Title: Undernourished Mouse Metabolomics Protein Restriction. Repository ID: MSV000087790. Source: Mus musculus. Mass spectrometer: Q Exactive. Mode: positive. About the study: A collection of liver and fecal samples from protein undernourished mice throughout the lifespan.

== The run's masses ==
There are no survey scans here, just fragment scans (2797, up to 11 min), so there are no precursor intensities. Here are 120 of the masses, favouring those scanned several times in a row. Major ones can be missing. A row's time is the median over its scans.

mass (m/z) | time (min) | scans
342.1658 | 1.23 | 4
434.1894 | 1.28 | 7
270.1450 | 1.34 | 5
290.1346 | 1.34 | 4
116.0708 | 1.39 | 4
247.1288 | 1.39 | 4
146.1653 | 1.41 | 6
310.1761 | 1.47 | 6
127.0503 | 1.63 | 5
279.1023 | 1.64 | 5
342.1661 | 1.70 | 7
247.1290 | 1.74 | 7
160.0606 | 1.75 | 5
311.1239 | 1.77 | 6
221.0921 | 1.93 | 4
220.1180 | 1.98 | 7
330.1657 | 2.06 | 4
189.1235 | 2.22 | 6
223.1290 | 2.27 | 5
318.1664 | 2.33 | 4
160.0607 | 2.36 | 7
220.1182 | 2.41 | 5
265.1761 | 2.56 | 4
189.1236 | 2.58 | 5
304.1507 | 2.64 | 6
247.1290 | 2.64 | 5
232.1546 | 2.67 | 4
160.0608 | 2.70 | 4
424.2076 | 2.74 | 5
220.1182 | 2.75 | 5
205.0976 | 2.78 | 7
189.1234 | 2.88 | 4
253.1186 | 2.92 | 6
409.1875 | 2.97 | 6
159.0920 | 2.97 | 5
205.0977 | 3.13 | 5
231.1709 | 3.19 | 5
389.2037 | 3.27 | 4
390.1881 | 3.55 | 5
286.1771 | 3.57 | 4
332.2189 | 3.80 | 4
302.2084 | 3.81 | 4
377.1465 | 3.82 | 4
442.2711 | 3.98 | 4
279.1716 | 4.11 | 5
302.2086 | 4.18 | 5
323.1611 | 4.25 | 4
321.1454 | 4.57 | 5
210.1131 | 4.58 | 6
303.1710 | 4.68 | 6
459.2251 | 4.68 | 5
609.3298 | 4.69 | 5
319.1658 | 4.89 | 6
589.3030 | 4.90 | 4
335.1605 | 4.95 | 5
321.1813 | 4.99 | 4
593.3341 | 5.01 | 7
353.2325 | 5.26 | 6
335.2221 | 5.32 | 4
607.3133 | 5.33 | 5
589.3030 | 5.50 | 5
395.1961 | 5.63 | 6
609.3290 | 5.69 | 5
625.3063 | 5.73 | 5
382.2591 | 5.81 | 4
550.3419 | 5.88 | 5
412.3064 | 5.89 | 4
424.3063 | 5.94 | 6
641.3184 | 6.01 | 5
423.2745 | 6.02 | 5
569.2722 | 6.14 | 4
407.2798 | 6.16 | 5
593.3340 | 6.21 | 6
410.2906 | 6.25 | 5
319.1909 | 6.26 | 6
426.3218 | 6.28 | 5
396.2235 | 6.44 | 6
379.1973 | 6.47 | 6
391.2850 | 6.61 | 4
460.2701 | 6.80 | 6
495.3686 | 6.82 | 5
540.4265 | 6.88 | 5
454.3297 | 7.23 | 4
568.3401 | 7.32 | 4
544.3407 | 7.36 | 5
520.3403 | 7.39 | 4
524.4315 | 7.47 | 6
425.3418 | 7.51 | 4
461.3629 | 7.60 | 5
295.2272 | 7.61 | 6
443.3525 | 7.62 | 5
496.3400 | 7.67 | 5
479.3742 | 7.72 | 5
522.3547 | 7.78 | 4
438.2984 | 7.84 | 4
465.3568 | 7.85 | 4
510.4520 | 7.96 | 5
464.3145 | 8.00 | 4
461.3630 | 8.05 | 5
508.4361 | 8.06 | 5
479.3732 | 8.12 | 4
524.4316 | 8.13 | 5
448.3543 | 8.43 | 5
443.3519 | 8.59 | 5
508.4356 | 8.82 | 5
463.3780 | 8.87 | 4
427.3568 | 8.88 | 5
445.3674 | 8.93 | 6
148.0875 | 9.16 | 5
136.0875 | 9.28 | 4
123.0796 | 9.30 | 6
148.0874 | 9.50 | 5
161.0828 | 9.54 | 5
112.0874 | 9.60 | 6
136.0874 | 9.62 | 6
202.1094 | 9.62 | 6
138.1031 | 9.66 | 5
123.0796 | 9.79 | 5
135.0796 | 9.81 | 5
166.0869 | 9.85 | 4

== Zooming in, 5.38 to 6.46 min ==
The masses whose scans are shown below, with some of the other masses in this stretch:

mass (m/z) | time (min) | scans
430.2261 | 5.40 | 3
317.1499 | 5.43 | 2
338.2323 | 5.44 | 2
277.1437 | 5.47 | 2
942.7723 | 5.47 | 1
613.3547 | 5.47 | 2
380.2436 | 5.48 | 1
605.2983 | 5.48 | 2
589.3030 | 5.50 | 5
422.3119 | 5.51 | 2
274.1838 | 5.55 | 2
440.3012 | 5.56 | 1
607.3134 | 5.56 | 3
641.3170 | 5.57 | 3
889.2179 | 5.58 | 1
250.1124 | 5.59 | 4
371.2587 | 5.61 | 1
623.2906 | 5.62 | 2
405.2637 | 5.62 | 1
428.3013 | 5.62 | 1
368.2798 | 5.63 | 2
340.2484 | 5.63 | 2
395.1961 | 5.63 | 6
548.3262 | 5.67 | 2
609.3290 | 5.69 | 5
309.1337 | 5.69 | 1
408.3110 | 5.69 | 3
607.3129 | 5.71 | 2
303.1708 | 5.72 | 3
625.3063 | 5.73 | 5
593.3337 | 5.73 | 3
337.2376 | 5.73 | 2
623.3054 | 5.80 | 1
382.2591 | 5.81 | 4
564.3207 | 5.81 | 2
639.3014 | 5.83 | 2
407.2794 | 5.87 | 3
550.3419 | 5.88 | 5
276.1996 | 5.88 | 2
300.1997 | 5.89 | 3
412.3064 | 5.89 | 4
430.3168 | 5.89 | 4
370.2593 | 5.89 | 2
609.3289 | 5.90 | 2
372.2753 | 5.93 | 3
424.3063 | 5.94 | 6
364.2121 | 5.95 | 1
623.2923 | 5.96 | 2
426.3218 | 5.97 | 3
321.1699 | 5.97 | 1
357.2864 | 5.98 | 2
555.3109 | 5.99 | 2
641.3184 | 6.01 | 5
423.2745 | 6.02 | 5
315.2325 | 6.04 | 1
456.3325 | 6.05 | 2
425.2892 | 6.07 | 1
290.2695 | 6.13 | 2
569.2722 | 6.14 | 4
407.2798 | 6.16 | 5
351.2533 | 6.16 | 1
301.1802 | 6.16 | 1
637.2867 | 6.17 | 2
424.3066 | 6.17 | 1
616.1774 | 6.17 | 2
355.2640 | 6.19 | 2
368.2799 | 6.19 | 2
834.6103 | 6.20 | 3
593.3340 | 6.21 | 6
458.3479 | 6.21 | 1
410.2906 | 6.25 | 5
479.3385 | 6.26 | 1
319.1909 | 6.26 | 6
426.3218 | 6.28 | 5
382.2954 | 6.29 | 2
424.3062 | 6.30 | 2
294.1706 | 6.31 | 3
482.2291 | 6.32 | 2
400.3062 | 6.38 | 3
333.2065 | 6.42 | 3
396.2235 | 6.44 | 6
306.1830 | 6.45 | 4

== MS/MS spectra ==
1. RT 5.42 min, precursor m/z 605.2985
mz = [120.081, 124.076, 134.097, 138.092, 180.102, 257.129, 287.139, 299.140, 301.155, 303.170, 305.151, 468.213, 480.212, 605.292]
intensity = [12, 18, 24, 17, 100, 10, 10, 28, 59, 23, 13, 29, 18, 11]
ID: Fragments: 301.155 C17H21N2O3+, 180.102 C10H14NO2+. Ion C33H41N4O7+, likely [M+H]+ of C33H40N4O7; structure open. Likely class: Tetrapyrroles and derivatives.

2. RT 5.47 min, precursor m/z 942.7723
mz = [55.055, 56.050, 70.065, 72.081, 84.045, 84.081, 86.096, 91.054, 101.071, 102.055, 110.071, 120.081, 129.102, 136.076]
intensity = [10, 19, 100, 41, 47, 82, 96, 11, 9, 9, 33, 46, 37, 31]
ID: By mass alone: 120.081 C8H10N+, 86.096 C5H12N+, 84.081 C5H10N+, 84.045 C4H6NO+, 70.065 C4H8N+. Often a marker: 120.081 (phenylalanine immonium), 86.096 (leucine or isoleucine immonium), 84.081 (lysine or pipecolate immonium); isomers are possible. No formula scored well. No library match.

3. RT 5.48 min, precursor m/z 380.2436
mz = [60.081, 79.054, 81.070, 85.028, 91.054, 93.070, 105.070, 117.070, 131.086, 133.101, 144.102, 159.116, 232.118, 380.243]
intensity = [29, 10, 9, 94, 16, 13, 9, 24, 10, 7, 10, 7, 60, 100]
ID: Level 3: CAR 14:4;O | C21H33NO5 | [M+H]+. The places of the oxygens and of any double bond are not determined.

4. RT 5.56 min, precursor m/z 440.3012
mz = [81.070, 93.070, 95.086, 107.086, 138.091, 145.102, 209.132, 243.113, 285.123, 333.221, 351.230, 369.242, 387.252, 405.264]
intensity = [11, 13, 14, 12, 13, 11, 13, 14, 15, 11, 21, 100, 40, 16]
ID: Assigned product ions: 405.264 C24H37O5+, 387.252 C24H35O4+, 369.242 C24H33O3+, 209.132 C16H17+, 95.086 C7H11+, 93.070 C7H9+. Ion C24H42NO6+, likely [M+NH4]+ of C24H38O6; structure open. Likely class: Steroids and steroid derivatives.
Chance of each structure for C24H38O6 [M+NH4]+: CC(CCC(=O)O)C1CCC2C3C(O)CC4CC(O)CCC4(C)C3C(=O)C(O)C12C (15%); CC(CCC(=O)O)C1CCC2C3C(=O)C(O)C4CC(O)CCC4(C)C3CC(O)C12C (11%); CC(CCC(=O)O)C1CCC2C3C(O)CC4CC(O)CCC4(C)C3(O)CC(=O)C12C (4%); other (70%)

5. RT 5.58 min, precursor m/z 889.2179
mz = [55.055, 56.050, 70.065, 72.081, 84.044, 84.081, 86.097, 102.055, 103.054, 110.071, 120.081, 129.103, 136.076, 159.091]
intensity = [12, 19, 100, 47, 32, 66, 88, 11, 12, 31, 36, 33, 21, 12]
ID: By mass alone: 120.081 C8H10N+, 86.097 C5H12N+, 84.081 C5H10N+, 72.081 C4H10N+, 70.065 C4H8N+. Often a marker: 120.081 (phenylalanine immonium), 86.097 (leucine or isoleucine immonium), 84.081 (lysine or pipecolate immonium); isomers are possible. No formula scored well. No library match.

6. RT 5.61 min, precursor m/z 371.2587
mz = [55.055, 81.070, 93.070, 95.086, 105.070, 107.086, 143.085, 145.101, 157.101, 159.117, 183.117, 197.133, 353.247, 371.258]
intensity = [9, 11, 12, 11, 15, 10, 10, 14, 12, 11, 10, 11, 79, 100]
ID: Assigned ions: 353.247 C24H33O2+, 105.070 C8H9+. The ion is C24H35O3+. Likely class: Steroids and steroid derivatives.

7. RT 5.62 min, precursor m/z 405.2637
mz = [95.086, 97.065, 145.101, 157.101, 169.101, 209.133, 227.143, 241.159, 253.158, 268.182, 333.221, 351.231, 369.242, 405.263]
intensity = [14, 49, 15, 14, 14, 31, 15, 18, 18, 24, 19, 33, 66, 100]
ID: Comes out with scan 4, and together they fit one molecule, C24H38O6, as [M+NH4]+ there and [M+H-H2O]+ here. That would make the ion C24H37O5+.

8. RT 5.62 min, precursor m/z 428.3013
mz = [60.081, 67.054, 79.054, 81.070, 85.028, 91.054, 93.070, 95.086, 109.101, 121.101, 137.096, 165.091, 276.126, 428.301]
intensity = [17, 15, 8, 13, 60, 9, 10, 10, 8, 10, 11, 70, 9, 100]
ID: Fragments: 165.091 C10H13O2+, 85.028 C4H5O2+. Level 3: CAR 16:2;O2 | C23H41NO6 | [M+H]+.

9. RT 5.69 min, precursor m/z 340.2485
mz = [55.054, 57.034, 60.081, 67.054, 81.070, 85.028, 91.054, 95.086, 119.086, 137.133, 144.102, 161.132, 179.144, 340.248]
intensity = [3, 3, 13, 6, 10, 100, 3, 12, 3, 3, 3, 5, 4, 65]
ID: Fragment formulas: 95.086 C7H11+, 85.028 C4H5O2+, 60.081 C3H10N+. acylcarnitine; CAR 12:2; C19H33NO4; [M+H]+. Double-bond position and branching are not determined.

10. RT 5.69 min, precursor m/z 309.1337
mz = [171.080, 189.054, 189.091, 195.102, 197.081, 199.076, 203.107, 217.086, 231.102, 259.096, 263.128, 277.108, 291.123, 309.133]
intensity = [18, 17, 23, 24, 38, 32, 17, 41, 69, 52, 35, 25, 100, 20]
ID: Fragment formulas: 291.123 C16H19O5+, 259.096 C15H15O4+, 231.102 C14H15O3+. Ion C16H21O6+, likely [M+H]+ of C16H20O6; structure open. Likely class: Prenol lipids.

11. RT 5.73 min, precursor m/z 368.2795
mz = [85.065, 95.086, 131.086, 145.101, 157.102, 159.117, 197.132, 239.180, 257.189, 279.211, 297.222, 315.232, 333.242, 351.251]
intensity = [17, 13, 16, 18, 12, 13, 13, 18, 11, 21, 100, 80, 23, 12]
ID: Peaks explained: 315.232 C21H31O2+, 297.222 C21H29O+, 279.211 C21H27+, 145.101 C11H13+. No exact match. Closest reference: 3-Dehydrocholic acid, CC(CCC(=O)O)C1CCC2C3C(O)CC4CC(=O)CCC4(C)C3CC(O)C12C ([M+NH4]+ 424.3057), shifted by -56.0262 (-C3H4O). That gives C21H34O4 ([M+NH4]+). The formula is firmer than the structure.

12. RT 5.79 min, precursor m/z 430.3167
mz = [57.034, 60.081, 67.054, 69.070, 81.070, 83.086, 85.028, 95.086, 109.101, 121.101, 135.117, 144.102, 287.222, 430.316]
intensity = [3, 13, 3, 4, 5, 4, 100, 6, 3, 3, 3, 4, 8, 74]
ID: Assigned ions: 287.222 C16H31O4+, 85.028 C4H5O2+, 60.081 C3H10N+. Level 3: CAR 16:1;O2 | C23H43NO6 | [M+H]+. The places of the oxygens and of any double bond are not determined.

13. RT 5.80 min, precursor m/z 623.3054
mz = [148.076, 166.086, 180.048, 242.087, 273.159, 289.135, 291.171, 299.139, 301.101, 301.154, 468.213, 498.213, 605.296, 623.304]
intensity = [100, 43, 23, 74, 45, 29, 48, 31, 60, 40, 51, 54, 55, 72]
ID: Assigned ions: 605.296 C34H39F2N4O4+, 468.213 C31H28F2NO+, 148.076 C9H10NO+. Level 4: C34H40F2N4O5 | [M+H]+.

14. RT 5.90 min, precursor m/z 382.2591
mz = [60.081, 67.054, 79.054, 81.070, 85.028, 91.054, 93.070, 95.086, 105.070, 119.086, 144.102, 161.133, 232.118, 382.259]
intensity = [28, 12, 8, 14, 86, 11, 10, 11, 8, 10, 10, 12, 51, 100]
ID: Assigned ions: 232.118 C10H18NO5+, 85.028 C4H5O2+. [M+H]+ of CAR 14:3;O, C21H35NO5 (rule-based lipid annotation). Only the carbons, unsaturation and extra oxygens of the chain are known.

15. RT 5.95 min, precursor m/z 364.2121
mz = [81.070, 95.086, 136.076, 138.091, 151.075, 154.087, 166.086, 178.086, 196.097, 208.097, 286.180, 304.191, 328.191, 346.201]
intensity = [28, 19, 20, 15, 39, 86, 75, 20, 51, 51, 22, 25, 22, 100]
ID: Peaks explained: 346.201 C20H28NO4+, 154.087 C8H12NO2+. Ion C20H30NO5+, likely [M+H]+ of C20H29NO5; structure open.

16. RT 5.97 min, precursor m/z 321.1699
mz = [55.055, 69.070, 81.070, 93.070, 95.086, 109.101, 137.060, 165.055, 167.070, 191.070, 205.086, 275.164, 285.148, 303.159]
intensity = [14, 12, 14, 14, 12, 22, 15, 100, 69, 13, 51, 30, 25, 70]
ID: Assigned ions: 303.159 C18H23O4+, 205.086 C12H13O3+, 167.070 C9H11O3+, 165.055 C9H9O3+. The ion is C18H25O5+.

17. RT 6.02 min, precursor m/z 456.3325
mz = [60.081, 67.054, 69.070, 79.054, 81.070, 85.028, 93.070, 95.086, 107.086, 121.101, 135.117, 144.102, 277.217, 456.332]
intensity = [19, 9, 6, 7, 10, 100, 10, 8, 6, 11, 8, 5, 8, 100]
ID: Peaks explained: 85.028 C4H5O2+, 60.081 C3H10N+. Lipid: CAR 18:2;O2 (C25H45NO6, [M+H]+).

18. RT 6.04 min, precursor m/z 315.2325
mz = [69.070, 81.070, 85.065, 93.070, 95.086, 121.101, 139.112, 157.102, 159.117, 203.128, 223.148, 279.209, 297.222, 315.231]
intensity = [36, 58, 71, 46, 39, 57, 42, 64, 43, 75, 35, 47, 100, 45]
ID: Fragments: 297.222 C21H29O+, 279.209 C21H27+, 157.102 C12H13+, 121.101 C9H13+, 85.065 C5H9O+, 81.070 C6H9+. The ion is C21H31O2+. Likely class: Steroids and steroid derivatives.
Chance of each structure for C21H30O2 [M+H]+: 7-Dehydropregnenolone, CC(=O)C1CCC2C3=CC=C4CC(O)CCC4(C)C3CCC12C (35%); other (65%)

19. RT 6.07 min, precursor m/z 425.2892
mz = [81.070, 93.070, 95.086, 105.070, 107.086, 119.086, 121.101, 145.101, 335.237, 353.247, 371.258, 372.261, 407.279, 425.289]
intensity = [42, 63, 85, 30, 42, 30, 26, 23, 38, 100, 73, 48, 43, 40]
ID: Assigned product ions: 353.247 C24H33O2+, 95.086 C7H11+. Ion C24H41O6+, likely [M+H]+ of C24H40O6; structure open. Likely class: Steroids and steroid derivatives.
Chance of each structure for C24H40O6 [M+H]+: CC(CCC(=O)O)C1CCC2C3C(O)C(O)C4CC(O)CCC4(C)C3CC(O)C12C (25%); CC(CCC(=O)O)C1CCC2C3C(O)C(O)C4CC(O)C(O)CC4(C)C3CCC12C (7%); CC(CCC(=O)O)C1(O)CCC2C3C(O)CC4(O)CC(O)CCC4(C)C3CCC21C (5%); CC(CC(O)C(=O)O)C1CCC2C3C(O)C(O)C4CC(O)CCC4(C)C3CCC12C (in silico) (4%); other (59%)

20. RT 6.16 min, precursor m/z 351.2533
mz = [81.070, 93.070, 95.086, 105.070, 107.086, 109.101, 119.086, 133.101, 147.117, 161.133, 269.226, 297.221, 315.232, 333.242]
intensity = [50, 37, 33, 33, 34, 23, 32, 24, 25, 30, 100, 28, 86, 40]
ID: Assigned product ions: 315.232 C21H31O2+, 81.070 C6H9+. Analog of Androstane-3,17-diol (CC12CCC3C(CCC4CC(O)CCC43C)C1CCC2O); mass difference +58.0055, +C2H2O2. So [M+H]+ of C21H34O4. Treat the relationship as a lead only.

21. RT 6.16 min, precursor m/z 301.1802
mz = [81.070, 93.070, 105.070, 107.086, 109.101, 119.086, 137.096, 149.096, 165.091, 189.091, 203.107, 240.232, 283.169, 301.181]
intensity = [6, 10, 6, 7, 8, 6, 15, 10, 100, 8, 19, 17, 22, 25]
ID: Fragments: 283.169 C19H23O2+, 203.107 C13H15O2+, 165.091 C10H13O2+. The ion is C19H25O3+.

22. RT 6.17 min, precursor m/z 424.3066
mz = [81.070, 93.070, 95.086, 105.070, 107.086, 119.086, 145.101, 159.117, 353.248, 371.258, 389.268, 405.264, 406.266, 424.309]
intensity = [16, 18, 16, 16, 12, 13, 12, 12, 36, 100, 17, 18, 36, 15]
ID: Losses from the precursor: H2O + NH3 to 389.268. Fragments: 371.258 C24H35O3+, 353.248 C24H33O2+, 93.070 C7H9+. [M+NH4]+ of C24H38O5; best candidate, uncertain: 3-Dehydrocholic acid, CC(CCC(=O)O)C1CCC2C3C(O)CC4CC(=O)CCC4(C)C3CC(O)C12C. Likely class: Steroids and steroid derivatives.
Chance of each structure for C24H38O5 [M+NH4]+: 3-Dehydrocholic acid, CC(CCC(=O)O)C1CCC2C3C(O)CC4CC(=O)CCC4(C)C3CC(O)C12C (52%); 6alpha,7alpha-Dihydroxy-3-oxo-5beta-cholan-24-oic Acid, CC(CCC(=O)O)C1CCC2C3C(O)C(O)C4CC(=O)CCC4(C)C3CCC12C (6%); 6beta,12alpha-Dihydroxy-3-oxo-5beta-cholan-24-oic Acid, CC(CCC(=O)O)C1CCC2C3CC(O)C4CC(=O)CCC4(C)C3CC(O)C12C (5%); CC(CCC(=O)O)C1CCC2C3CCC4CC(O)CC(=O)C4(C)C3CC(O)C12C (5%); other (32%)

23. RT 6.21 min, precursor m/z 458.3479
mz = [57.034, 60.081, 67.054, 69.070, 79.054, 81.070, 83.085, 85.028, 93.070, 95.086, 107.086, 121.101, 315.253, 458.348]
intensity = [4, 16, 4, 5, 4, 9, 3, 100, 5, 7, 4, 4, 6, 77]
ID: Fragment formulas: 85.028 C4H5O2+, 60.081 C3H10N+. Fragments are those of a acylcarnitine. Mass fits CAR 18:1;O2, C25H47NO6, as [M+H]+. The places of the oxygens and of any double bond are not determined.

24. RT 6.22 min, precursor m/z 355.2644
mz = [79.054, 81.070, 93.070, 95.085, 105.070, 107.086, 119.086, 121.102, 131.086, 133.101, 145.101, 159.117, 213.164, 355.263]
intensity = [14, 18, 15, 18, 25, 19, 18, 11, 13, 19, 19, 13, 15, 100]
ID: Peaks explained: 145.101 C11H13+, 133.101 C10H13+, 107.086 C8H11+, 105.070 C8H9+. The ion is C24H35O2+. Likely class: Steroids and steroid derivatives. May be an in-source fragment.

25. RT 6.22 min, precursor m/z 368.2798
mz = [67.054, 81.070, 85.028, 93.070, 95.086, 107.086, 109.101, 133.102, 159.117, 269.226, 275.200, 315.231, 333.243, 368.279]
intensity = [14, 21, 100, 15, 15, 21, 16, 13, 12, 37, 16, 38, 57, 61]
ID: Elutes with scan 20, and together they fit one molecule, C21H34O4, as [M+H]+ there and [M+NH4]+ here. The ion is then C21H38NO4+.

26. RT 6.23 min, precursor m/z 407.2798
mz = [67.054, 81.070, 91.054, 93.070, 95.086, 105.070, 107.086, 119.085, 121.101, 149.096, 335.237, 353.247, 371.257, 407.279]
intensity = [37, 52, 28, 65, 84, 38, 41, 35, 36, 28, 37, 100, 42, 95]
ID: Elutes with scan 22, and together they fit one molecule, C24H38O5, as [M+NH4]+ there and [M+H]+ here. The ion is then C24H39O5+.
Chance of each structure for C24H38O5 [M+H]+: CC(CCC(=O)O)C1CCC2C3C(=O)C(O)C4CC(O)CCC4(C)C3CCC12C (14%); 3alpha,12beta-Dihydroxy-11-oxo-5beta-cholan-24-oic Acid, CC(CCC(=O)O)C1CCC2C3CCC4CC(O)CCC4(C)C3C(=O)C(O)C12C (6%); 7-Ketodeoxycholic acid, CC(CCC(=O)O)C1CCC2C3C(=O)CC4CC(O)CCC4(C)C3CC(O)C12C (4%); CC(CCC(=O)O)C1CCC2C3CCC4CC(O)CCC4(C)C3CC(=O)OC12C (4%); other (72%)

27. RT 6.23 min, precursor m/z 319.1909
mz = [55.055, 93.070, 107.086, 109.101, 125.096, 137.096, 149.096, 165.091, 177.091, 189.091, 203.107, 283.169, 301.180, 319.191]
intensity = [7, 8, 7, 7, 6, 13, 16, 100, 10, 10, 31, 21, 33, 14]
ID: Assigned product ions: 301.180 C19H25O3+, 283.169 C19H23O2+, 203.107 C13H15O2+, 165.091 C10H13O2+, 149.096 C10H13O+, 137.096 C9H13O+. The ion is C19H27O4+.

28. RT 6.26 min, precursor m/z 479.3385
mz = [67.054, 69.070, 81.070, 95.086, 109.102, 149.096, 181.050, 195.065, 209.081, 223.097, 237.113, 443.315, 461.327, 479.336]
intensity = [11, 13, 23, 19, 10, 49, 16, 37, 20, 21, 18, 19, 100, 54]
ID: Assigned product ions: 461.327 C28H45O5+, 195.065 C10H11O4+, 149.096 C10H13O+. The ion is C28H47O6+.

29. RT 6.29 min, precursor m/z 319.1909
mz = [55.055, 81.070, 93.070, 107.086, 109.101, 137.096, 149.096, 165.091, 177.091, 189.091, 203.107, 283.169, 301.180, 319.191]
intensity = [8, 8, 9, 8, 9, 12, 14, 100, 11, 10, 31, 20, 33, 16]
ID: Assigned ions: 301.180 C19H25O3+, 283.169 C19H23O2+, 203.107 C13H15O2+, 165.091 C10H13O2+. The ion is C19H27O4+.

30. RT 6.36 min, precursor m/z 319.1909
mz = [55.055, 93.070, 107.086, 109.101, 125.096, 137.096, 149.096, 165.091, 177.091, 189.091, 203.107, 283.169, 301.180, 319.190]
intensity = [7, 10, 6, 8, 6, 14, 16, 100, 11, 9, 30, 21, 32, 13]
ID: Assigned product ions: 301.180 C19H25O3+, 203.107 C13H15O2+, 165.091 C10H13O2+. The ion is C19H27O4+.

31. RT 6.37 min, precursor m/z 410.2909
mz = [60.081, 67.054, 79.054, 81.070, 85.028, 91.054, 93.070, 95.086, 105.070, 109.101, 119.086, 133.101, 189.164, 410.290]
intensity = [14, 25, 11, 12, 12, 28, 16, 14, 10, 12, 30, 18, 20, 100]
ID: Peaks explained: 189.164 C14H21+, 133.101 C10H13+, 119.086 C9H11+, 93.070 C7H9+, 91.054 C7H7+, 67.054 C5H7+. The ion is C23H40NO5+.

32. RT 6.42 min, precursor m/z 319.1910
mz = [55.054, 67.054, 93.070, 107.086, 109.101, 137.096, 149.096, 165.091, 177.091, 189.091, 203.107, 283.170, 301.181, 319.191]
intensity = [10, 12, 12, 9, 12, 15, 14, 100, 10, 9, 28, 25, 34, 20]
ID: Peaks explained: 301.181 C19H25O3+, 203.107 C13H15O2+, 165.091 C10H13O2+. The ion is C19H27O4+.

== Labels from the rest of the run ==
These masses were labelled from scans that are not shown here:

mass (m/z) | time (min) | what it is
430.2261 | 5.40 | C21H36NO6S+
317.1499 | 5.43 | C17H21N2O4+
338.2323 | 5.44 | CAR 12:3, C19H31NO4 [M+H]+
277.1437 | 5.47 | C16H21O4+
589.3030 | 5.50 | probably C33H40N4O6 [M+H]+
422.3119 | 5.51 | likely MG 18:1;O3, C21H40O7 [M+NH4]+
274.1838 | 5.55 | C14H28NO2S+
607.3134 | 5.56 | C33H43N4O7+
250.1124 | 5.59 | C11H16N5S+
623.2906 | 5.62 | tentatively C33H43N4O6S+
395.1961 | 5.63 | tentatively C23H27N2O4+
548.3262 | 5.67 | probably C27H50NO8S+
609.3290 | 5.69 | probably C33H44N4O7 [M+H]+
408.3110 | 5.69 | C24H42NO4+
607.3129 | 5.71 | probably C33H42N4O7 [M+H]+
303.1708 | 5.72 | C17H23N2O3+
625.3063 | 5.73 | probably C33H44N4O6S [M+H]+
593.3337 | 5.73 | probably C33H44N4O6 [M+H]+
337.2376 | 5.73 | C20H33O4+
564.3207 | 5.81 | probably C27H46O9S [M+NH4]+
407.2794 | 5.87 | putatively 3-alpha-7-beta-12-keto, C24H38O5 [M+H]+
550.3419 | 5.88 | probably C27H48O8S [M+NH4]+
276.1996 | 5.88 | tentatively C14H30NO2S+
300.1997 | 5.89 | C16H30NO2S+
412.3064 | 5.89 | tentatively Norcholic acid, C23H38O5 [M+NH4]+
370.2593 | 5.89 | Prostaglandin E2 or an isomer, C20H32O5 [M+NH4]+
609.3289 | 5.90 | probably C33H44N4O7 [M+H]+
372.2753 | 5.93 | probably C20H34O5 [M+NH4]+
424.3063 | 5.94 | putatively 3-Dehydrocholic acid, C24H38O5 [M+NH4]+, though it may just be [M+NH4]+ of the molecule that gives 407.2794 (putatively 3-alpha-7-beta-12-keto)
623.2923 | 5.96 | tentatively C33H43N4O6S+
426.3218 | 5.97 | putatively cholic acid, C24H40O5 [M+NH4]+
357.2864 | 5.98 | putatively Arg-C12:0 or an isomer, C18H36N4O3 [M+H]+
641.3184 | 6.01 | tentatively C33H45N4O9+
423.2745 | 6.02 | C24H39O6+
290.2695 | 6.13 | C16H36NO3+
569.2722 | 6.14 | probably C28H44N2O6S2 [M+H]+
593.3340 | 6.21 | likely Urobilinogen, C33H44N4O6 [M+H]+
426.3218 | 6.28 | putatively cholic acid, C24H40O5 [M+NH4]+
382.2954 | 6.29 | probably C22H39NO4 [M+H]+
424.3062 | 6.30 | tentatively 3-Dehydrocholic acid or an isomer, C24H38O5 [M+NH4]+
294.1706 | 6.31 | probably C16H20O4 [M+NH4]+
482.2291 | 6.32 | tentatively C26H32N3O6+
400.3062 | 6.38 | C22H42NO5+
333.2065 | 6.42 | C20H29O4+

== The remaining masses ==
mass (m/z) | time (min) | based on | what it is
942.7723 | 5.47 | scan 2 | not assigned
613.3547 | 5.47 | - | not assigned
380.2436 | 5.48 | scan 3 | CAR 14:4;O, C21H33NO5 [M+H]+
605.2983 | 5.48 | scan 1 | probably C33H40N4O7 [M+H]+
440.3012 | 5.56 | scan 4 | probably C24H38O6 [M+NH4]+
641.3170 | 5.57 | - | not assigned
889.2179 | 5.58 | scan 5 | not assigned
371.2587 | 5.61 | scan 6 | C24H35O3+
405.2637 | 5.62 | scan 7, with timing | probably [M+H-H2O]+ of the molecule that gives 440.3012 (C24H38O6)
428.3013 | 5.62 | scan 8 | CAR 16:2;O2, C23H41NO6 [M+H]+
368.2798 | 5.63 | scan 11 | probably C21H34O4 [M+NH4]+
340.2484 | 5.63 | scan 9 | CAR 12:2, C19H33NO4 [M+H]+
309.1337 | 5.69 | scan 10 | probably C16H20O6 [M+H]+
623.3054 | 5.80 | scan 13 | probably C34H40F2N4O5 [M+H]+
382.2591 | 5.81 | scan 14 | CAR 14:3;O, C21H35NO5 [M+H]+
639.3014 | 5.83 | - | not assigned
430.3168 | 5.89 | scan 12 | CAR 16:1;O2, C23H43NO6 [M+H]+
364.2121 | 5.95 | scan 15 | probably C20H29NO5 [M+H]+
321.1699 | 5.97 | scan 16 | C18H25O5+
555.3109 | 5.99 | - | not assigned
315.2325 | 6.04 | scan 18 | C21H31O2+
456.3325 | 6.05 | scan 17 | CAR 18:2;O2, C25H45NO6 [M+H]+
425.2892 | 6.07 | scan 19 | probably C24H40O6 [M+H]+
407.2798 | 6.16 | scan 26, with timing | probably [M+H]+ of the molecule that gives 424.3066 (tentatively 3-Dehydrocholic acid)
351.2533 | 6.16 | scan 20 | probably C21H34O4 [M+H]+
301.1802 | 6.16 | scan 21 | C19H25O3+
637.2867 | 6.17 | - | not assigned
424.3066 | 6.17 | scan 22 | tentatively 3-Dehydrocholic acid, C24H38O5 [M+NH4]+
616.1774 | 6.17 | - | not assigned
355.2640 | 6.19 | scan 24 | C24H35O2+
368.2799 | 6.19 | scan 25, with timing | probably [M+NH4]+ of the molecule that gives 351.2533 (C21H34O4)
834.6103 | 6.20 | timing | probably [2M+NH4]+ of the molecule that gives 426.3218 (putatively cholic acid)
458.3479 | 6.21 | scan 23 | CAR 18:1;O2, C25H47NO6 [M+H]+
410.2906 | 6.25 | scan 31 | C23H40NO5+
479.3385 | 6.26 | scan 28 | C28H47O6+
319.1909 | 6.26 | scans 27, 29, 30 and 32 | C19H27O4+
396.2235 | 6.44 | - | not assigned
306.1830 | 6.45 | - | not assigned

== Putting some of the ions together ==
- At 5.56 min, 2 masses probably come from one molecule, C24H38O6: 440.3012 [M+NH4]+ and 405.2637 [M+H-H2O]+.
- At 6.16 min, 2 masses probably come from one molecule, C21H34O4: 351.2533 [M+H]+ and 368.2799 [M+NH4]+.
- At 6.17 min, 2 masses probably come from one molecule, tentatively 3-Dehydrocholic acid (C24H38O5): 424.3066 [M+NH4]+ and 407.2798 [M+H]+.
- At 6.28 min, 2 masses probably come from one molecule, putatively cholic acid (C24H40O5): 426.3218 [M+NH4]+ and 834.6103 [2M+NH4]+.